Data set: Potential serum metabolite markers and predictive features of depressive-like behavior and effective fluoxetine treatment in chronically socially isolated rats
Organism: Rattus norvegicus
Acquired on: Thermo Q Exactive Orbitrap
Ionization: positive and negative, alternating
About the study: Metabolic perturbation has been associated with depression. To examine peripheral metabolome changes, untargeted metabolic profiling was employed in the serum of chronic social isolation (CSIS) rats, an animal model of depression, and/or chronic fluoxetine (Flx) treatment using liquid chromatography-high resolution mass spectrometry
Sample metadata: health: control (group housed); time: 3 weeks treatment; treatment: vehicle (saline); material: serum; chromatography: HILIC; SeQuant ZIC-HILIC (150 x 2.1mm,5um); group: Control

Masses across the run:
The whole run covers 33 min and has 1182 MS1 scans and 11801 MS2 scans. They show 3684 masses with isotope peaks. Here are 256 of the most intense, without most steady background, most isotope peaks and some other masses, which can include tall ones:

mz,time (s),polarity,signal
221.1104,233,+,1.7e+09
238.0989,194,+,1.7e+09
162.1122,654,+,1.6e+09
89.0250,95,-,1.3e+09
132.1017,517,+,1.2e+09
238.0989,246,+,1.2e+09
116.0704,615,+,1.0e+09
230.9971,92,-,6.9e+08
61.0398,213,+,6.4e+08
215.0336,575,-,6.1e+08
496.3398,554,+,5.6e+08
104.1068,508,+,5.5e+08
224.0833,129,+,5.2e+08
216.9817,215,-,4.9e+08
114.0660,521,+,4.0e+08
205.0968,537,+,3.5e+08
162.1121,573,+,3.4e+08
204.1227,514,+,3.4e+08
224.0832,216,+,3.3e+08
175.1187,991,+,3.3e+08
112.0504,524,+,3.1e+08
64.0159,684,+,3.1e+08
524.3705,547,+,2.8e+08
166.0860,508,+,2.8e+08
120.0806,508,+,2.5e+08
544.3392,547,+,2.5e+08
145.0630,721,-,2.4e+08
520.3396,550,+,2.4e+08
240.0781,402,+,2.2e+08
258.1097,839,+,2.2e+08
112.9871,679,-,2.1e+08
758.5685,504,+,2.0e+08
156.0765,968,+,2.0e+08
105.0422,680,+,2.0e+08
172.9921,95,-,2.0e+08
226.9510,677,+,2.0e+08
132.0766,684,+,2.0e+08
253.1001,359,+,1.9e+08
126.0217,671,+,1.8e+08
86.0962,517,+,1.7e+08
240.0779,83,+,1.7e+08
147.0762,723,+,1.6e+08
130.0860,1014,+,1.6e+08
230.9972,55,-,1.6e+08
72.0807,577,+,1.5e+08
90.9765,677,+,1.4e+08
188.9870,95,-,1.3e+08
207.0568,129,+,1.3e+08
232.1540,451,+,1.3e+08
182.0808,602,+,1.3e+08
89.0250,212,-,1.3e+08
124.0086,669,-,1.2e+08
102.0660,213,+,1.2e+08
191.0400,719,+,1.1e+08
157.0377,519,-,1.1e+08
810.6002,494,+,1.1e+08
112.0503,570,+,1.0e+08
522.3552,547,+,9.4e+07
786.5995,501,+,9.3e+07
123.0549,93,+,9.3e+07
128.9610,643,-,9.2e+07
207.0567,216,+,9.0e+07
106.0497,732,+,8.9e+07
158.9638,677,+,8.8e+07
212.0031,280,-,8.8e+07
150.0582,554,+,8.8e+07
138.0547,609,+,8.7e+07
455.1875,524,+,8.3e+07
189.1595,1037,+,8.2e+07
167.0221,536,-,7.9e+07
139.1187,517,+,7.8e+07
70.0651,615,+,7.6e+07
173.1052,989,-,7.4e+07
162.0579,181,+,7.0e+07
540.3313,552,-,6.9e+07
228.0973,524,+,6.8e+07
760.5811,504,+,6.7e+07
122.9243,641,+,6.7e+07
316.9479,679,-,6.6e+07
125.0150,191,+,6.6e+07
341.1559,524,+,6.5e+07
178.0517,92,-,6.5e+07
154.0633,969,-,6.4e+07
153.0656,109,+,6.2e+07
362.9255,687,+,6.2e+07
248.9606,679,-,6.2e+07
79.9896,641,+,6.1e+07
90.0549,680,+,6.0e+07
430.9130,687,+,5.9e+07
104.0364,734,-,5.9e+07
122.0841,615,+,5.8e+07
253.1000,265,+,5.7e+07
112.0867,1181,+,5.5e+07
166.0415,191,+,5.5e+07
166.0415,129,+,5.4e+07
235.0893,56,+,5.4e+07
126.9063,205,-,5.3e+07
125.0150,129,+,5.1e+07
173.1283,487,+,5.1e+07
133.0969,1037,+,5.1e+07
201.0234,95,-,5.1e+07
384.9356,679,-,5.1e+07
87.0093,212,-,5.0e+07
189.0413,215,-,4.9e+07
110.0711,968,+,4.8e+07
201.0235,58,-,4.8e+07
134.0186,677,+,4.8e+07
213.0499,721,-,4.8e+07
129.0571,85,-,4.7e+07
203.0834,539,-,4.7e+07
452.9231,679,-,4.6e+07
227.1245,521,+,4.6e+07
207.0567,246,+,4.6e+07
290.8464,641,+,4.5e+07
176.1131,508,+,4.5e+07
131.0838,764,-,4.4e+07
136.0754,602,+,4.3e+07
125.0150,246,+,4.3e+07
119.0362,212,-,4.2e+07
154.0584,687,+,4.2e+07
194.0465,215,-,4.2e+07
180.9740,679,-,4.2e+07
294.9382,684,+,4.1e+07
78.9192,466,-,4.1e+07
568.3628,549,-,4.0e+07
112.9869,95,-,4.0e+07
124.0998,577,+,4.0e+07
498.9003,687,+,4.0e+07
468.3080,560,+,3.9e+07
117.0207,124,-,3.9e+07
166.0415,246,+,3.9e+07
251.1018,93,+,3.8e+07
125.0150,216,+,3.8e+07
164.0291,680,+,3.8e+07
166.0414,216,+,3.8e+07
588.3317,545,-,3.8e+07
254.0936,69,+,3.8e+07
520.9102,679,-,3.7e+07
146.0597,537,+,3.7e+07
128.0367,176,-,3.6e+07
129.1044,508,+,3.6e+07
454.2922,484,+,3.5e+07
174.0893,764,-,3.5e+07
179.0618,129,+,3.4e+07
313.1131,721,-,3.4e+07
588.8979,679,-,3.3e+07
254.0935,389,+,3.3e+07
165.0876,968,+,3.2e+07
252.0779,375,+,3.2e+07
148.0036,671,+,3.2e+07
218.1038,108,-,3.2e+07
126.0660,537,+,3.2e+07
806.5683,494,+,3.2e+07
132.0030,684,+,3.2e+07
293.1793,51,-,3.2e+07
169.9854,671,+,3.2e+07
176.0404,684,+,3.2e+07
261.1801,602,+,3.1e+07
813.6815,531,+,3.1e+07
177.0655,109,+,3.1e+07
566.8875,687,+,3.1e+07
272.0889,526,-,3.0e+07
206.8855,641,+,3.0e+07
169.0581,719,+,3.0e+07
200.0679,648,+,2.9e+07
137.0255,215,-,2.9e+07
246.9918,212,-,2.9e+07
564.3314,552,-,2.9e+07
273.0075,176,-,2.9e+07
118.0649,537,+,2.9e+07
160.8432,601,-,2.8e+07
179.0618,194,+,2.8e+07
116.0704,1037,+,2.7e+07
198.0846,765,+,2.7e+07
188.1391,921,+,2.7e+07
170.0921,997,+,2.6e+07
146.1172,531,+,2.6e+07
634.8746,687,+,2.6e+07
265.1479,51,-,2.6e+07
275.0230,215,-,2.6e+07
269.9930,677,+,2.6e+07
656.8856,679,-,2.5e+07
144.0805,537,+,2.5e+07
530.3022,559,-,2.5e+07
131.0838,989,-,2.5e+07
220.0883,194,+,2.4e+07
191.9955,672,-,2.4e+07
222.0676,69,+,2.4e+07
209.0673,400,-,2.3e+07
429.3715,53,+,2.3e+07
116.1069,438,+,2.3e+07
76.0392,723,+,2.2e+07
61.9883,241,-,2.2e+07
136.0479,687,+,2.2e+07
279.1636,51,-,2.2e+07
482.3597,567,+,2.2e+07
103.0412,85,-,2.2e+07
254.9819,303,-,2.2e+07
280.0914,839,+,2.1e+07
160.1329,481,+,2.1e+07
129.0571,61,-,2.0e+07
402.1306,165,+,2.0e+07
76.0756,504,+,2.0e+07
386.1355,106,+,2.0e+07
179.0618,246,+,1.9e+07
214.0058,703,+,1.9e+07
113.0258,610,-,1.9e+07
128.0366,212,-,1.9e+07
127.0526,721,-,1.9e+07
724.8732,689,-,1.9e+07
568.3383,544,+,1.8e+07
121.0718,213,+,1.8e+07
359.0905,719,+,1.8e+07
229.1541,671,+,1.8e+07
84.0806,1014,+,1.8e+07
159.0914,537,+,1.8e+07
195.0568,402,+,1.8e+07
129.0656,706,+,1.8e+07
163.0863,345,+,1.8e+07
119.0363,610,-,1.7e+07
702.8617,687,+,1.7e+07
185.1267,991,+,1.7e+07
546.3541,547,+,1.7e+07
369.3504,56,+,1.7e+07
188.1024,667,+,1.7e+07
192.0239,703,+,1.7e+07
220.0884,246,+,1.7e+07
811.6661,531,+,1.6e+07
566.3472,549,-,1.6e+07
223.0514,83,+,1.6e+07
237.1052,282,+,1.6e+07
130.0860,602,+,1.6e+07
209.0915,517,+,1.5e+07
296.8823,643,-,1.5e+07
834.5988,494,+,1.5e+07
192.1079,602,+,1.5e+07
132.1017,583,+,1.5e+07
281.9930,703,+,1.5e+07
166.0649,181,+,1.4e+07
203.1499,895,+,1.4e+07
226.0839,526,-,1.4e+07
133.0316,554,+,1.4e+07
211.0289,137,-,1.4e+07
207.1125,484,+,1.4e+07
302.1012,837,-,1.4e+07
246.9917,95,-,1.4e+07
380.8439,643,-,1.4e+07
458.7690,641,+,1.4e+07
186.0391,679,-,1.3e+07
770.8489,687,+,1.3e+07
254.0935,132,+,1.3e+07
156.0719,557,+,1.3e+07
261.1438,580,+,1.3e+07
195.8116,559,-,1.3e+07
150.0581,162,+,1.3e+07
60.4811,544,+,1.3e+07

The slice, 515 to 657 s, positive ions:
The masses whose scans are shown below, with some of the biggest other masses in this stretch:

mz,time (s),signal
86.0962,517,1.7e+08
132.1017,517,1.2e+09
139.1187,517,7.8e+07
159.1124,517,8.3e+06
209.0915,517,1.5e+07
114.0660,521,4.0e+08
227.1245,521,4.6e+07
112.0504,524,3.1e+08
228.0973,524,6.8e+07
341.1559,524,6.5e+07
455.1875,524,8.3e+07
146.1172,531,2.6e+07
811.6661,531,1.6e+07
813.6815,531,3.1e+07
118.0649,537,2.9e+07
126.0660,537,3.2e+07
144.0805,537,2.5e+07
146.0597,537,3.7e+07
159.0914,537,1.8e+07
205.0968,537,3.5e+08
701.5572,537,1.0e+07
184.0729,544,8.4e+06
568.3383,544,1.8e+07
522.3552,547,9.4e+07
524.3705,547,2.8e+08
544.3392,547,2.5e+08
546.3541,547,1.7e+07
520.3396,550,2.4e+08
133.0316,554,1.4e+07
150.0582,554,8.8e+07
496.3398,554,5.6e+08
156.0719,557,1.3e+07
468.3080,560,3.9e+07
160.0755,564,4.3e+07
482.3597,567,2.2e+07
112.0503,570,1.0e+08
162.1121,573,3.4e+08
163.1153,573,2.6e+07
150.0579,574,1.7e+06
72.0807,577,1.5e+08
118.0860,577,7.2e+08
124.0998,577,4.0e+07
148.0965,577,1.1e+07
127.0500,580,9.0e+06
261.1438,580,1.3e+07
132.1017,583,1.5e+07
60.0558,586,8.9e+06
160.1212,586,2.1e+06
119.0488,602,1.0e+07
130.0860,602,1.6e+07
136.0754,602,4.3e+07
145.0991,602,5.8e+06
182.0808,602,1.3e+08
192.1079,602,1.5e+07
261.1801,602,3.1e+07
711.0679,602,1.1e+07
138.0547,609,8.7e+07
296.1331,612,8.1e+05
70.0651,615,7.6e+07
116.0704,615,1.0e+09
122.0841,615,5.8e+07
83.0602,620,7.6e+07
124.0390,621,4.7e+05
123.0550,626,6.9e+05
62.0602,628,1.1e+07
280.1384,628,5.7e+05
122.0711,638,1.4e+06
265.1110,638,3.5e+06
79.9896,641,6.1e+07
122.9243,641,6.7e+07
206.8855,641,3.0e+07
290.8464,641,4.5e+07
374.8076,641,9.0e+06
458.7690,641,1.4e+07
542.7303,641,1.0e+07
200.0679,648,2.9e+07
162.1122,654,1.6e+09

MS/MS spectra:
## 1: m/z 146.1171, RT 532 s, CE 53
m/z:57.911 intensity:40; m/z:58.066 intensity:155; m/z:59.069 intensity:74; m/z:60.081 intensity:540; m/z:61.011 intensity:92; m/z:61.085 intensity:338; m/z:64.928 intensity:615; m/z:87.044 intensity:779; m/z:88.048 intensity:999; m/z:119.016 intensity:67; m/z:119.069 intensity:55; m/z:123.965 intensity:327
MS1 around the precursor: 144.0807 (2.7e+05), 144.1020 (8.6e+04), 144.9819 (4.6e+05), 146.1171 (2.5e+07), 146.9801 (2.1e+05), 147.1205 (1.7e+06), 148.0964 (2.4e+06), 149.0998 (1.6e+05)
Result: Composition C7H16NO2+; not identified further. Much of the strong signal is not assigned to this ion.

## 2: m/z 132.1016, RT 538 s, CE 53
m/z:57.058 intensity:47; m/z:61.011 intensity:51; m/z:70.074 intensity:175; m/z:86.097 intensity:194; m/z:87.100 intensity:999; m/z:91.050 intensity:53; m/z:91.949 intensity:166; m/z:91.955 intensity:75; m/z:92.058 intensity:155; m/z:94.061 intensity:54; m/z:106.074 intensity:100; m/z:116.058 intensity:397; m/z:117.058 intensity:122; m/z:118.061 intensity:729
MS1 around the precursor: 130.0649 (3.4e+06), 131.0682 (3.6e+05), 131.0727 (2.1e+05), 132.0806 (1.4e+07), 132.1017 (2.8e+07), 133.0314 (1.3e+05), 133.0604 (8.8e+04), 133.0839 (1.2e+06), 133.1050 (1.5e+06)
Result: Ion C6H14NO2+, likely [M+H]+ of C6H13NO2; structure open. Much of the strong signal is not assigned to this ion.

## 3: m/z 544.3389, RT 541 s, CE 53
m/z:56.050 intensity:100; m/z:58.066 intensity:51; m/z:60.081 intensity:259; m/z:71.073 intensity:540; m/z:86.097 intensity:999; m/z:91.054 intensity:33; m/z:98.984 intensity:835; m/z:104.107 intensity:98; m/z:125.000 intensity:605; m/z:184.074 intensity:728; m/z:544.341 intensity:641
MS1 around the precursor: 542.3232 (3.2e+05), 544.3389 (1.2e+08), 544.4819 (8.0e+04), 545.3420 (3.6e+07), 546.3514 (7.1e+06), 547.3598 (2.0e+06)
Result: Likely the lipid LPC 18:1 (C26H52NO7P, [M+Na]+). Another ion of the same compound would help confirm this. Confidence 0.89.
Assigned peaks:
  m/z 56.050 C3H6N+
  m/z 58.066 C3H8N+
  m/z 60.081 C3H10N+
  m/z 86.097 C5H12N+
  m/z 104.107 C5H14NO+
  m/z 544.341 precursor

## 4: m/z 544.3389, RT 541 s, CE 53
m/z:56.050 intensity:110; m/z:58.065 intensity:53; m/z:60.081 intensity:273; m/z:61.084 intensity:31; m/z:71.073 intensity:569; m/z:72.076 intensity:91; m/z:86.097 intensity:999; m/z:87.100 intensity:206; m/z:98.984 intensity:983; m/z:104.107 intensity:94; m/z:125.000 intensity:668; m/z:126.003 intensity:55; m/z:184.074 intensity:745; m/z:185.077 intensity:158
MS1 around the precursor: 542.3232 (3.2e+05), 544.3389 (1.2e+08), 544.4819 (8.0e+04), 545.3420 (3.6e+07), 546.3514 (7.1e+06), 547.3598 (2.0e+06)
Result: Likely the lipid LPC 18:1 (C26H52NO7P, [M+Na]+). Another ion of the same compound would help confirm this. Confidence 0.88.
Assigned peaks:
  m/z 56.050 C3H6N+
  m/z 58.065 C3H8N+
  m/z 60.081 C3H10N+
  m/z 86.097 C5H12N+
  m/z 104.107 C5H14NO+

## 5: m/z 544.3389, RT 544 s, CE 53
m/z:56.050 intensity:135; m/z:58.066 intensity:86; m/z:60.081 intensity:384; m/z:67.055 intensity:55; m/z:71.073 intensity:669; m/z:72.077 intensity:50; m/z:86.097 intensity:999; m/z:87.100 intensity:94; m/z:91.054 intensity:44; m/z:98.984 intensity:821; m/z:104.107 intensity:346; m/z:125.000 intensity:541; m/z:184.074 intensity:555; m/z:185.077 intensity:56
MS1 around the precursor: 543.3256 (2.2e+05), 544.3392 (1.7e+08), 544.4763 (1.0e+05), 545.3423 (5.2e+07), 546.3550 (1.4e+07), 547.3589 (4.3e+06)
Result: Likely the lipid LPC 18:1 (C26H52NO7P, [M+Na]+). Another ion of the same compound would help confirm this. Confidence 0.87.
Assigned peaks:
  m/z 56.050 C3H6N+
  m/z 58.066 C3H8N+
  m/z 60.081 C3H10N+
  m/z 67.055 C5H7+
  m/z 86.097 C5H12N+
  m/z 91.054 C7H7+
  m/z 104.107 C5H14NO+

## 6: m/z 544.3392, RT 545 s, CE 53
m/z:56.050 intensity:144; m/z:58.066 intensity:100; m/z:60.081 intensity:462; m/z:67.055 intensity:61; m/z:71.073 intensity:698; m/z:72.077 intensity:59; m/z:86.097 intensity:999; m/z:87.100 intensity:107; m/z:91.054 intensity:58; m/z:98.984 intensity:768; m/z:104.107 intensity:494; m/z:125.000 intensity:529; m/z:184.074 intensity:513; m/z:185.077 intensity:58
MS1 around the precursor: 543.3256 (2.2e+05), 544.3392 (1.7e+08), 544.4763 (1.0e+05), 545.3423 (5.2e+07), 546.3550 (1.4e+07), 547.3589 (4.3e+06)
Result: Likely the lipid LPC 18:1 (C26H52NO7P, [M+Na]+). Another ion of the same compound would help confirm this. Confidence 0.80.
Assigned peaks:
  m/z 56.050 C3H6N+
  m/z 58.066 C3H8N+
  m/z 60.081 C3H10N+
  m/z 67.055 C5H7+
  m/z 86.097 C5H12N+
  m/z 91.054 C7H7+
  m/z 104.107 C5H14NO+

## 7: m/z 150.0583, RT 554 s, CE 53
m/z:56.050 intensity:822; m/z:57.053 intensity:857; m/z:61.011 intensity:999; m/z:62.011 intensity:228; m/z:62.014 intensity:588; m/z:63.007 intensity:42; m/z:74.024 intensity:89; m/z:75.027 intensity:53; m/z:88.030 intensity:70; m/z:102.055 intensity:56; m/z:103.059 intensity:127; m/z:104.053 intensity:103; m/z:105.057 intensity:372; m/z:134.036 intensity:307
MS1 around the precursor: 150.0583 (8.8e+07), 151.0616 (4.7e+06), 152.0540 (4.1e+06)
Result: [M+H]+ of C5H11NO2S, probably Methionine, CSCCC(N)C(=O)O. Confidence 0.85. Likely class: Carboxylic acids and derivatives.
Possible structures for C5H11NO2S [M+H]+ (probability):
  Methionine, CSCCC(N)C(=O)O, p=0.85
  something else, p=0.15
Assigned peaks:
  m/z 56.050 C3H6N+ loss of C2H6O2S
  m/z 61.011 C2H5S+ loss of C3H7NO2
  m/z 74.024 C2H4NO2+ loss of C3H8S
  m/z 75.027 C3H7S+ loss of C2H5NO2
  m/z 102.055 C4H8NO2+ loss of CH4S
  m/z 104.053 C4H10NS+ loss of CH2O2

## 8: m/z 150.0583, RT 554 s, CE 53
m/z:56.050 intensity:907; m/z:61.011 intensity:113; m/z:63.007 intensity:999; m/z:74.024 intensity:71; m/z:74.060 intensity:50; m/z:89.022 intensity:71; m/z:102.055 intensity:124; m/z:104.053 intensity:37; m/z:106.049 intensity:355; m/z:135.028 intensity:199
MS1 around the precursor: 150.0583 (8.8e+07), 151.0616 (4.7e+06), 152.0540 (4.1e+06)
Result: Composition C5H12NO2S+; not identified further. Much of the strong signal is not assigned to this ion.

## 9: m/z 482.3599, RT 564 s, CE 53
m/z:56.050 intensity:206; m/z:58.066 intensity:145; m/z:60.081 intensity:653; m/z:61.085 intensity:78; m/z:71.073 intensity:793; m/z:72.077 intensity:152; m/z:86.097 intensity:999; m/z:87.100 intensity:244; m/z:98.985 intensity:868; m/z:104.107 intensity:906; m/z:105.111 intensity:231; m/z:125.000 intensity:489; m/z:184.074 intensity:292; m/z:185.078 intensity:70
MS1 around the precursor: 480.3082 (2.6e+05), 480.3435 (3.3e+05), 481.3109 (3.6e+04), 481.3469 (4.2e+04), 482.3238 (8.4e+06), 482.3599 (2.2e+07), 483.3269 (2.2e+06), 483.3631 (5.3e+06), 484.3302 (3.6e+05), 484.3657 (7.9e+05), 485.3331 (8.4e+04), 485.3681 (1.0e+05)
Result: Ion C24H53NO6P+, likely [M+H]+ of C24H52NO6P; structure open. Confidence 0.82. Likely class: Glycerophospholipids.
Assigned peaks:
  m/z 56.050 C3H6N+
  m/z 58.066 C3H8N+
  m/z 60.081 C3H10N+
  m/z 86.097 C5H12N+
  m/z 98.985 H4O4P+
  m/z 104.107 C5H14NO+
  m/z 125.000 C2H6O4P+
  m/z 184.074 C5H15NO4P+

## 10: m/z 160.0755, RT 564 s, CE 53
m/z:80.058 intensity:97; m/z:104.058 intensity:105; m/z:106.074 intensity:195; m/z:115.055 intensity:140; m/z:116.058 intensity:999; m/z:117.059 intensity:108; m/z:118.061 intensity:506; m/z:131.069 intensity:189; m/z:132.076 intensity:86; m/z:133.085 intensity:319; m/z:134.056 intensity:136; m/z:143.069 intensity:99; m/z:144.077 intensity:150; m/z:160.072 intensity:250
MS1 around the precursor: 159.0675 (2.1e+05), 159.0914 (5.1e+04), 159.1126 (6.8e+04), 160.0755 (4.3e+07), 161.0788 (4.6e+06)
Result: Best ion formula, uncertain: C10H10NO+. A better scan would help confirm this. Much of the strong signal is not assigned to this ion.

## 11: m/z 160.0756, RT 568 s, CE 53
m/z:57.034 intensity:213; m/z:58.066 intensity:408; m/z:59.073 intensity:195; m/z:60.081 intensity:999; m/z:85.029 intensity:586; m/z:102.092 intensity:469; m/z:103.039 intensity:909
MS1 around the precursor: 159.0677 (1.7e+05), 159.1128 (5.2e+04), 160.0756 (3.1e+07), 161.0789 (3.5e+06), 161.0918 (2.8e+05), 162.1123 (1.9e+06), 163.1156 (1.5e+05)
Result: Best ion formula, uncertain: C10H10NO+. A better scan would help confirm this. Much of the strong signal is not assigned to this ion.

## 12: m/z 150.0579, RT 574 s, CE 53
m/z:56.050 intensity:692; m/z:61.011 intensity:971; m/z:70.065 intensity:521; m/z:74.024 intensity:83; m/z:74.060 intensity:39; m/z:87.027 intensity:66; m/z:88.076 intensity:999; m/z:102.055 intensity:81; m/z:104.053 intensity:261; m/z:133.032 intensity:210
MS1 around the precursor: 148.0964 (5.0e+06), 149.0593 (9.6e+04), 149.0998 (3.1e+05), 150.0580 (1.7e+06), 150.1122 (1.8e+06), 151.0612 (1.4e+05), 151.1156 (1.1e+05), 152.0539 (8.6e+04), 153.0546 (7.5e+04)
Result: Tentatively Methionine, CSCCC(N)C(=O)O (C5H11NO2S, [M+H]+). Confidence 0.68. Likely class: Carboxylic acids and derivatives. The spectrum may be mixed.
Possible structures for C5H11NO2S [M+H]+ (probability):
  Methionine, CSCCC(N)C(=O)O, p=0.68
  something else, p=0.32
Assigned peaks:
  m/z 56.050 C3H6N+ loss of C2H6O2S
  m/z 61.011 C2H5S+ loss of C3H7NO2
  m/z 70.065 C4H8N+ loss of CH4O2S
  m/z 74.024 C2H4NO2+ loss of C3H8S
  m/z 87.027 C4H7S+ loss of CH5NO2
  m/z 88.076 C4H10NO+ loss of CH2OS
  m/z 102.055 C4H8NO2+ loss of CH4S
  m/z 104.053 C4H10NS+ loss of CH2O2
  m/z 133.032 C5H9O2S+ loss of NH3

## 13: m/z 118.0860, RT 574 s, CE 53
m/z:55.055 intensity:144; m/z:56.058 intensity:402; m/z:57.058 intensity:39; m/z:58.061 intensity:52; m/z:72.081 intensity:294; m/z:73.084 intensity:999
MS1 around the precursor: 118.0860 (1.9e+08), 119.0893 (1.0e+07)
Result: Composition C5H12NO2+; not identified further. Much of the strong signal is not assigned to this ion.

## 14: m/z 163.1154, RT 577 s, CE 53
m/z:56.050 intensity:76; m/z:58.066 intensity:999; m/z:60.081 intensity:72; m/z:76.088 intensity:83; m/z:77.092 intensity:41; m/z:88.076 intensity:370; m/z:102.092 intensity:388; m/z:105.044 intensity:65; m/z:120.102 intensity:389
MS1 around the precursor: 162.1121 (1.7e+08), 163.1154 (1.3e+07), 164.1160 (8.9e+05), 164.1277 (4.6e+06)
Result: Composition C7H16NO3+; not identified further. What was isolated is the M+1 isotope of that ion. Confidence 0.95.

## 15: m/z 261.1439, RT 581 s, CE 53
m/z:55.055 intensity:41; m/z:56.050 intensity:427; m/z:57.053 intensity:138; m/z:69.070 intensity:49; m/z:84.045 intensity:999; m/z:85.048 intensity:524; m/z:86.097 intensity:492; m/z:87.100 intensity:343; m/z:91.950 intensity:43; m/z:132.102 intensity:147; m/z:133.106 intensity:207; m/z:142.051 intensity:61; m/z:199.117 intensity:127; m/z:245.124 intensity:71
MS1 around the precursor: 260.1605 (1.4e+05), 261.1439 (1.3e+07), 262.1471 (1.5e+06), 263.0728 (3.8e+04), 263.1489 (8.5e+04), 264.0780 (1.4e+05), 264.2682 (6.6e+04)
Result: [M+H]+ of C11H20N2O5; probably gamma-Glutamylleucine, CC(C)CC(NC(=O)CCC(N)C(=O)O)C(=O)O or a near isomer. Confidence 0.77. Likely class: Carboxylic acids and derivatives.
Possible structures for C11H20N2O5 [M+H]+ (probability):
  gamma-Glutamylleucine, CC(C)CC(NC(=O)CCC(N)C(=O)O)C(=O)O, p=0.30
  Glu-Leu, CC(C)CC(NC(=O)C(N)CCC(=O)O)C(=O)O, p=0.04
  gamma-Glu-Ile, CCC(C)C(NC(=O)CCC(N)C(=O)O)C(=O)O, p=0.04
  something else, p=0.62
Assigned peaks:
  m/z 55.055 C4H7+
  m/z 56.050 C3H6N+
  m/z 69.070 C5H9+
  m/z 84.045 C4H6NO+
  m/z 86.097 C5H12N+
  m/z 132.102 C6H14NO2+
  m/z 142.051 C6H8NO3+

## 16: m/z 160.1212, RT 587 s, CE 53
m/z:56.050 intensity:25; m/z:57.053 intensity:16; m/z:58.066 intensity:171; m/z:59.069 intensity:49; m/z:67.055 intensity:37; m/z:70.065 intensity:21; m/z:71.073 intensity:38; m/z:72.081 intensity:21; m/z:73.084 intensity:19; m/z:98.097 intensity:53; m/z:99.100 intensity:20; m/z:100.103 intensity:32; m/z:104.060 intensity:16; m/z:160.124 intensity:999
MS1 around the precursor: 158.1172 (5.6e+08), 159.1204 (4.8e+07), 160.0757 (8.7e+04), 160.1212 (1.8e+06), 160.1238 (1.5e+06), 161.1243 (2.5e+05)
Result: No annotation.

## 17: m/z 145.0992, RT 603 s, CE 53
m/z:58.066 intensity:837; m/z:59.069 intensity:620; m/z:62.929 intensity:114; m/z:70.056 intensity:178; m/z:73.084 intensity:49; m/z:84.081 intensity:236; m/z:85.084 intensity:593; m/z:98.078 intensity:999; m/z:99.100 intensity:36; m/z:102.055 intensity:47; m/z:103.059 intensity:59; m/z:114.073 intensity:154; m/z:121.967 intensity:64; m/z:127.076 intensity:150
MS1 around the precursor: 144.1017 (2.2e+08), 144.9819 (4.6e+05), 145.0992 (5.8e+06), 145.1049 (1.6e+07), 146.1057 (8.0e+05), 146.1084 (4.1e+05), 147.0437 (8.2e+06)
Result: Unassigned. The spectrum may be mixed.

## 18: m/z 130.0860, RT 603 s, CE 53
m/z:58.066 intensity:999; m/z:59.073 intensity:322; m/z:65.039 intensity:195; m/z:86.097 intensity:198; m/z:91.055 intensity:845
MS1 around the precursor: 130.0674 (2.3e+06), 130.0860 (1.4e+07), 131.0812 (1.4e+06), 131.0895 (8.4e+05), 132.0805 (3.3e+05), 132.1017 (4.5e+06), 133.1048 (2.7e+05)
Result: Tentatively 2-(trimethylazaniumyl)prop-2-enoate, C=C(C(=O)[O-])[N+](C)(C)C (C6H12NO2, [M]+). Confidence 0.56.
Possible structures (probability):
  2-(trimethylazaniumyl)prop-2-enoate, C=C(C(=O)[O-])[N+](C)(C)C as [M]+, p=0.56
  trimethyl(prop-2-enoyloxy)azanium, C=CC(=O)O[N+](C)(C)C as [M]+, p=0.07
  something else, p=0.37
Assigned peaks:
  m/z 58.066 C3H8N+ loss of C3H4O2
  m/z 65.039 C5H5+
  m/z 86.097 C5H12N+ loss of CO2

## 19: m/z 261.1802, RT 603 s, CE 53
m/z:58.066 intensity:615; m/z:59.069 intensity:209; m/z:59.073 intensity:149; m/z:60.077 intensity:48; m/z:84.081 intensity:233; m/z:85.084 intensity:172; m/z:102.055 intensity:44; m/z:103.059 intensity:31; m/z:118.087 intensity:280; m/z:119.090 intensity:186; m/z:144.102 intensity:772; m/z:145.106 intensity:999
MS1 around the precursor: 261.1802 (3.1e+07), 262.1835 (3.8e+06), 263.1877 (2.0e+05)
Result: Not annotated.

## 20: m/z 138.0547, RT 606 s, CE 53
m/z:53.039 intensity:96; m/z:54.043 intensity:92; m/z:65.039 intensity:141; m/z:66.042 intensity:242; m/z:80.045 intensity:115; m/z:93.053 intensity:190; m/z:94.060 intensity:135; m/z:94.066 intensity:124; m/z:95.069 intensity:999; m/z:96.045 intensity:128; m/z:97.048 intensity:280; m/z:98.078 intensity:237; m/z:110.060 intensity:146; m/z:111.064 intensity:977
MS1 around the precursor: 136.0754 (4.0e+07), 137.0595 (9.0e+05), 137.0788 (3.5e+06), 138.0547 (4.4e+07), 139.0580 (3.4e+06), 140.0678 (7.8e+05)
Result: Composition C7H8NO2+; not identified further. Much of the strong signal is not assigned to this ion.

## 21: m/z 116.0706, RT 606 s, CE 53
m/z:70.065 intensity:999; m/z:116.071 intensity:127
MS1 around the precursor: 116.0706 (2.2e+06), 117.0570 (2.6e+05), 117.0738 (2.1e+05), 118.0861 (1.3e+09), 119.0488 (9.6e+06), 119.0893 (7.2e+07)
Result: [M+H]+ of C5H9NO2, probably Proline, O=C(O)C1CCCN1. Confidence 0.75. Likely class: Carboxylic acids and derivatives. A better scan would help confirm this.
Possible structures for C5H9NO2 [M+H]+ (probability):
  Proline, O=C(O)C1CCCN1, p=0.75
  2-(prop-1-enylamino)acetic acid, CC=CNCC(=O)O, p=0.03
  something else, p=0.22
Assigned peaks:
  m/z 70.065 C4H8N+ pyrrolinium (proline/pyrrolidine immonium)
  m/z 116.071 precursor

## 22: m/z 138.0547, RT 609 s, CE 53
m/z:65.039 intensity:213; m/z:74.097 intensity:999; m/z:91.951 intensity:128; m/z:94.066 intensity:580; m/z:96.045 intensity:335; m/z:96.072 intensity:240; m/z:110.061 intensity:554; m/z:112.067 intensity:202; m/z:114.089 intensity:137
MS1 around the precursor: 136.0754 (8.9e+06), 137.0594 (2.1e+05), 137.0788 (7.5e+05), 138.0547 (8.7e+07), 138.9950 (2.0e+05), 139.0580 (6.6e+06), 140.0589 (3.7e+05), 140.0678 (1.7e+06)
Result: Composition C7H8NO2+; not identified further. Much of the strong signal is not assigned to this ion.

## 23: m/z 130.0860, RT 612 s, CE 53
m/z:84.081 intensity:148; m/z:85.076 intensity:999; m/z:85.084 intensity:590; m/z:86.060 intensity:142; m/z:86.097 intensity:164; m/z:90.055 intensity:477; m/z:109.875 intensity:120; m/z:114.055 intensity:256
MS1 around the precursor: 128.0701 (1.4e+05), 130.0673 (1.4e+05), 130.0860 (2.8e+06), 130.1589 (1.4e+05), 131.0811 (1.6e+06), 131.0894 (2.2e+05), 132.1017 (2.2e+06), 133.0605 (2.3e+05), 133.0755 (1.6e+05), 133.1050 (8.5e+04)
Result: Best ion formula, uncertain: C6H12NO2+. Much of the strong signal is not assigned to this ion.

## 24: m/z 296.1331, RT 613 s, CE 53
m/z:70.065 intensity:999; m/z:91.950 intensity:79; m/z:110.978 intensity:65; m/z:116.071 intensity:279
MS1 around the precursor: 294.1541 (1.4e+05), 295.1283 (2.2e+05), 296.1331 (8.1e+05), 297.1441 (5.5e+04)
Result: Best ion formula, uncertain: C11H22NO8+. Confidence 0.59.
Possible structures for C11H21NO8 [M+H]+ (probability):
  O=C(OC(O)C(O)C(O)C(O)C(O)CO)C1CCCN1, p=0.13
  something else, p=0.87
Assigned peaks:
  m/z 70.065 C4H8N+
  m/z 116.071 C5H10NO2+

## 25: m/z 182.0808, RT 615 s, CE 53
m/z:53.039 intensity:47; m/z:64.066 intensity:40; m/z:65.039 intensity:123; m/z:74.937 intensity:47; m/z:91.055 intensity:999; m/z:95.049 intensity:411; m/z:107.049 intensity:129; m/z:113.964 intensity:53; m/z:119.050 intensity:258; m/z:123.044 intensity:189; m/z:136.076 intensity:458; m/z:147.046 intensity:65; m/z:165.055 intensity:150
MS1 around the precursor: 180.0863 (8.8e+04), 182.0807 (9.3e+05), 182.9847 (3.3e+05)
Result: [M+H]+ of C9H11NO3, probably Tyrosine, NC(Cc1ccc(O)cc1)C(=O)O. Confidence 0.88. Likely class: Carboxylic acids and derivatives.
Possible structures for C9H11NO3 [M+H]+ (probability):
  Tyrosine, NC(Cc1ccc(O)cc1)C(=O)O, p=0.88
  something else, p=0.12
Assigned peaks:
  m/z 53.039 C4H5+
  m/z 65.039 C5H5+
  m/z 91.055 C7H7+ benzyl/tropylium
  m/z 95.049 C6H7O+ loss of C3H5NO2
  m/z 107.049 C7H7O+ hydroxybenzyl
  m/z 119.050 C8H7O+ loss of CH5NO2
  m/z 123.044 C7H7O2+ loss of C2H5NO
  m/z 136.076 C8H10NO+ tyrosine immonium
  m/z 147.046 C9H7O2+ loss of H2O + NH3
  m/z 165.055 C9H9O3+ loss of NH3

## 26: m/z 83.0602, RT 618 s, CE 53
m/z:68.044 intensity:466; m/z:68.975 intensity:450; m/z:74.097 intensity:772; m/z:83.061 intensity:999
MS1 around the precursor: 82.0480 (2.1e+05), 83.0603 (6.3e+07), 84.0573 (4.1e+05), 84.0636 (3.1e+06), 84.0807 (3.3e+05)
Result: Best ion formula, uncertain: C4H7N2+. Much of the strong signal is not assigned to this ion.

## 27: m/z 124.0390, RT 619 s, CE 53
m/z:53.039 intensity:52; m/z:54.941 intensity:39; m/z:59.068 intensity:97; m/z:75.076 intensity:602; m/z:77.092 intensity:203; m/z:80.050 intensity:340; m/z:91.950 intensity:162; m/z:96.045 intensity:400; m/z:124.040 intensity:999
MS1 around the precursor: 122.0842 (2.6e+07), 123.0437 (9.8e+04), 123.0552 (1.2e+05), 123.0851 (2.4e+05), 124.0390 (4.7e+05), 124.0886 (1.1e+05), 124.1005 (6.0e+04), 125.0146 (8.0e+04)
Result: Composition C6H6NO2+; not identified further.

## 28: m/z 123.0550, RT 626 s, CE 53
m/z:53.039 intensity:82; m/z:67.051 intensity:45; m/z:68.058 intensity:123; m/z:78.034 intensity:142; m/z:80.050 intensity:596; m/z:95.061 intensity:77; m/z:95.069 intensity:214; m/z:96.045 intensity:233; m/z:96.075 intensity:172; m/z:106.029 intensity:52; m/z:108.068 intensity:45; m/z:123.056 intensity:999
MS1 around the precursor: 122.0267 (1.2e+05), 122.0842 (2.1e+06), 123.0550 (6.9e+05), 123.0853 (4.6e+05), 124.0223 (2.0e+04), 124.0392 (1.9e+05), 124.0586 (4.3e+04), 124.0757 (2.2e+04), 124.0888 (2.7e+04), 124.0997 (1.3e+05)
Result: Best structure, with high confidence: Nicotinamide, NC(=O)c1cccnc1 (C6H6N2O, [M+H]+). Confidence 0.93. Likely class: Pyridines and derivatives.
Possible structures for C6H6N2O [M+H]+ (probability):
  Nicotinamide, NC(=O)c1cccnc1, p=0.93
  something else, p=0.07
Assigned peaks:
  m/z 53.039 C4H5+ loss of C2H2N2O
  m/z 78.034 C5H4N+ loss of CH3NO
  m/z 80.050 C5H6N+ loss of HNCO
  m/z 95.061 C5H7N2+ loss of CO
  m/z 96.045 C5H6NO+ loss of HCN
  m/z 106.029 C6H4NO+ loss of NH3
  m/z 123.056 precursor

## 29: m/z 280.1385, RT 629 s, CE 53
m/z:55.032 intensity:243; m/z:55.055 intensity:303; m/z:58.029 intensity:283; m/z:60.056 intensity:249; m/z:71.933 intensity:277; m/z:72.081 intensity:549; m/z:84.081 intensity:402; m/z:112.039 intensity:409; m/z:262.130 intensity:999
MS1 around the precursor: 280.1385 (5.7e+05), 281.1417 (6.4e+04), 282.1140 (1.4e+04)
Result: Ion C11H22NO7+, likely [M+H]+ of C11H21NO7; structure open. Confidence 0.92.
Possible structures for C11H21NO7 [M+H]+ (probability):
  N-(1-deoxy-fructopyranos-1-yl)-valine betaine, CC(C)C(NCC1(O)OCC(O)C(O)C1O)C(=O)O, p=0.07
  CC(C)C(NCC(=O)C(O)C(O)C(O)CO)C(=O)O, p=0.05
  CC(C)C(N)C(=O)C(=O)C(O)C(O)C(O)C(O)CO, p=0.05
  CC(C)C(N)C(=O)OCC1(O)OC(CO)C(O)C1O, p=0.05
  CC(C)C(N)C(=O)OCC(O)C(O)C(O)C(O)C=O, p=0.04
  something else, p=0.74
Assigned peaks:
  m/z 55.055 C4H7+
  m/z 58.029 C2H4NO+
  m/z 72.081 C4H10N+
  m/z 84.081 C5H10N+
  m/z 112.039 C5H6NO2+
  m/z 262.130 C11H20NO6+ loss of H2O

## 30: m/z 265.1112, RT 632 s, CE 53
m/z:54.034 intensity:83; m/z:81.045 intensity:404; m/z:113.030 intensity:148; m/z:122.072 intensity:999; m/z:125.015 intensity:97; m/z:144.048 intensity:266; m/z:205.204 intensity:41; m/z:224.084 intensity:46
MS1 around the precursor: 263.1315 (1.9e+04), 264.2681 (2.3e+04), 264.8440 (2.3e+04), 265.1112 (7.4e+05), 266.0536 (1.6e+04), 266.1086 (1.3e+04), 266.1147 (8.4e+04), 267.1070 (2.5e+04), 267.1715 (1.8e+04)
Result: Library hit: Thiamine; C12H17N4OS; [M]+; Cc1ncc(C[n+]2csc(CCO)c2C)c(=N)[nH]1. Compound class: Organoheterocyclic compounds / Diazines.
Assigned peaks:
  m/z 54.034 C3H4N+
  m/z 81.045 C4H5N2+
  m/z 122.072 C6H8N3+
  m/z 144.048 C6H10NOS+

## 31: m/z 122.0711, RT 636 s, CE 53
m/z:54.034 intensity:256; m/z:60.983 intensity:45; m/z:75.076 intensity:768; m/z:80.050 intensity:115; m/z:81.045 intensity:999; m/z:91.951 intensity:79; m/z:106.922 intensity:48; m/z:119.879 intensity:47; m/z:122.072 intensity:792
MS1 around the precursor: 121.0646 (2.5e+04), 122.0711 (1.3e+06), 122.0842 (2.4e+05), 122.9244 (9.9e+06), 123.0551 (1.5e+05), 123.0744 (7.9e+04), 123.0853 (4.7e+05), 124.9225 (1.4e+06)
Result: Elutes with scan 30, whose fragments include this mass, so it may be a piece broken off in the ion source. Going by this scan only: Composition C6H8N3+; not identified further. Confidence 1.00.
Assigned peaks:
  m/z 54.034 C3H4N+ loss of C3H4N2
  m/z 80.050 C5H6N+ loss of CH2N2
  m/z 81.045 C4H5N2+ loss of C2H3N
  m/z 122.072 precursor

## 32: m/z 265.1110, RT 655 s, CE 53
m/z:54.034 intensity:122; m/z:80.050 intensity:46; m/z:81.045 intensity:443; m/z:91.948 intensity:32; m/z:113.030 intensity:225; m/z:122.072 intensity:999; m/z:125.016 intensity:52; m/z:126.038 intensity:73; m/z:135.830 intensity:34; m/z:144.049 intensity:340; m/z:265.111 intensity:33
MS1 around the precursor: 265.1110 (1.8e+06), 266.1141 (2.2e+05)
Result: [M]+ of Thiamine (C12H17N4OS); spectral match. OCCc1sc[n+](Cc2cnc(C)[nH]c2=N)c1C. Class: Organoheterocyclic compounds / Diazines.
Assigned peaks:
  m/z 54.034 C3H4N+
  m/z 80.050 C5H6N+
  m/z 81.045 C4H5N2+
  m/z 122.072 C6H8N3+
  m/z 126.038 C6H8NS+
  m/z 144.049 C6H10NOS+
  m/z 265.111 precursor

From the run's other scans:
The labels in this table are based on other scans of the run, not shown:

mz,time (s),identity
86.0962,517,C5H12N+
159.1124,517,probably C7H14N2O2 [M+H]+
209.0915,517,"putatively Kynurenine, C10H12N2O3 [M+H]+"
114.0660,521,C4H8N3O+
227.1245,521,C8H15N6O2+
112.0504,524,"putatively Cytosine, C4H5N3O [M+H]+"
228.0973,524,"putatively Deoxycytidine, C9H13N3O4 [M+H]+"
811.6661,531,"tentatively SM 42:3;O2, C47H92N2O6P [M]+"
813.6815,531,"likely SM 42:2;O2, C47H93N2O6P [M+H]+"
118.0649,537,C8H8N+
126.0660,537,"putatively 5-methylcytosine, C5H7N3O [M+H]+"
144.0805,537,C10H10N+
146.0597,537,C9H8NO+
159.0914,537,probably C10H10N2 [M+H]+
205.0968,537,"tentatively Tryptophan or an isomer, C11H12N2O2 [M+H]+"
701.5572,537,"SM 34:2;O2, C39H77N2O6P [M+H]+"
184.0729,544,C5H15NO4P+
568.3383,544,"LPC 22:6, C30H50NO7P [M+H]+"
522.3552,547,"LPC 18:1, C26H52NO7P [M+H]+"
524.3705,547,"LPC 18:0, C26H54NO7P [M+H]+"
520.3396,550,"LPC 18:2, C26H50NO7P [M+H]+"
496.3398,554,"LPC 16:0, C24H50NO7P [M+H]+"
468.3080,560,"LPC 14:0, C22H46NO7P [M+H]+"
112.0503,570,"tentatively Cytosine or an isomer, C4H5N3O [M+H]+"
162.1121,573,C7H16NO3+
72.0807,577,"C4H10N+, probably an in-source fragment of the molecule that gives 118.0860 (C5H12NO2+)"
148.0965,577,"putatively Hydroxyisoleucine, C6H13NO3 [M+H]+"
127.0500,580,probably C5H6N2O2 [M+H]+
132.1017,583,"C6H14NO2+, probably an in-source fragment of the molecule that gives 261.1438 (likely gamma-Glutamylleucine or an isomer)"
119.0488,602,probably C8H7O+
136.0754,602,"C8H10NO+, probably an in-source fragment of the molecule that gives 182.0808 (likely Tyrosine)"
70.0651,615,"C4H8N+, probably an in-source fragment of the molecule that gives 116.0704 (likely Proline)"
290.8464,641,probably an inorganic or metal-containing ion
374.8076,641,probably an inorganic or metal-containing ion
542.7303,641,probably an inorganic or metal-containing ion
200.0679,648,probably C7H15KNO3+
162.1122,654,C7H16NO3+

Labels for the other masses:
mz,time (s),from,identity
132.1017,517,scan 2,probably C6H13NO2 [M+H]+ (the spectrum may be mixed)
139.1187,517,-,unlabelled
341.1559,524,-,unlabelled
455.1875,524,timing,probably [2M+H]+ of the molecule that gives 228.0973 (putatively Deoxycytidine)
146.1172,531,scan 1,probably C7H16NO2+ (the spectrum may be mixed)
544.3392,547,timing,probably [M+Na]+ of the molecule that gives 522.3552 (LPC 18:1)
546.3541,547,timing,probably [M+Na]+ of the molecule that gives 524.3705 (LPC 18:0)
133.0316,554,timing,probably [M+H-NH3]+ of the molecule that gives 150.0582 (likely Methionine)
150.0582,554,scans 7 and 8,"likely Methionine, C5H11NO2S [M+H]+"
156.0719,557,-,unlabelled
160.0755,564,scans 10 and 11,tentatively C10H10NO+ (the spectrum may be mixed)
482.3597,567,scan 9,probably C24H52NO6P [M+H]+
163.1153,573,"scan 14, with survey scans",probably an isotope peak of 162.1121
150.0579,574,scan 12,"tentatively Methionine, C5H11NO2S [M+H]+ (the spectrum may be mixed)"
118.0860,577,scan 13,probably C5H12NO2+ (the spectrum may be mixed)
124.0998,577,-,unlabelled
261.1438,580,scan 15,"likely gamma-Glutamylleucine or an isomer, C11H20N2O5 [M+H]+"
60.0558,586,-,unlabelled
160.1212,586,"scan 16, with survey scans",probably an isotope peak of 158.1173
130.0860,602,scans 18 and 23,"tentatively 2-(trimethylazaniumyl)prop-2-enoate, C6H12NO2 [M]+"
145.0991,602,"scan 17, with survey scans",probably an isotope peak of 144.1016
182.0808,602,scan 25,"likely Tyrosine, C9H11NO3 [M+H]+"
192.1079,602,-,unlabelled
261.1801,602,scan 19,unlabelled
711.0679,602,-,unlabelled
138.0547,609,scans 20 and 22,probably C7H8NO2+ (the spectrum may be mixed)
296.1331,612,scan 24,tentatively C11H22NO8+
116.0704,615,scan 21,"likely Proline, C5H9NO2 [M+H]+"
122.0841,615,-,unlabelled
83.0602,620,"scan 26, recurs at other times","tentatively C4H7N2+ (the spectrum may be mixed) (perhaps background, or a peak's tail)"
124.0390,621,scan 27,probably C6H6NO2+
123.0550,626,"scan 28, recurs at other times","Nicotinamide, C6H6N2O [M+H]+ (perhaps background, or a peak's tail)"
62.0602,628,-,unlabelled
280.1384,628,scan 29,probably C11H21NO7 [M+H]+
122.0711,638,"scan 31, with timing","C6H8N3+, probably an in-source fragment of the molecule that gives 265.1110 (putatively Thiamine)"
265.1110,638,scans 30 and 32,"putatively Thiamine, C12H17N4OS [M]+"
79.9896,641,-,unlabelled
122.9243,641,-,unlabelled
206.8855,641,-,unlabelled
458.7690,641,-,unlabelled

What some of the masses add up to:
- At 524 s, 2 masses probably come from one molecule, putatively Deoxycytidine (C9H13N3O4): 228.0973 [M+H]+ and 455.1875 [2M+H]+.
- At 547 s, 2 masses probably come from one molecule, LPC 18:0 (C26H54NO7P): 524.3705 [M+H]+ and 546.3541 [M+Na]+.
- At 547 s, 2 masses probably come from one molecule, LPC 18:1 (C26H52NO7P): 522.3552 [M+H]+ and 544.3392 [M+Na]+.
- At 554 s, 2 masses probably come from one molecule, likely Methionine (C5H11NO2S): 150.0582 [M+H]+ and 133.0316 [M+H-NH3]+.
- At 580 s, 2 masses probably come from one molecule, likely gamma-Glutamylleucine or an isomer (C11H20N2O5): 261.1438 [M+H]+ and 132.1017 fragment.
- At 602 s, 2 masses probably come from one molecule, likely Tyrosine (C9H11NO3): 182.0808 [M+H]+ and 136.0754 fragment.
- At 615 s, 2 masses probably come from one molecule, likely Proline (C5H9NO2): 116.0704 [M+H]+ and 70.0651 fragment.
- At 638 s, 2 masses probably come from one molecule, putatively Thiamine (C12H17N4OS): 265.1110 [M]+ and 122.0711 fragment.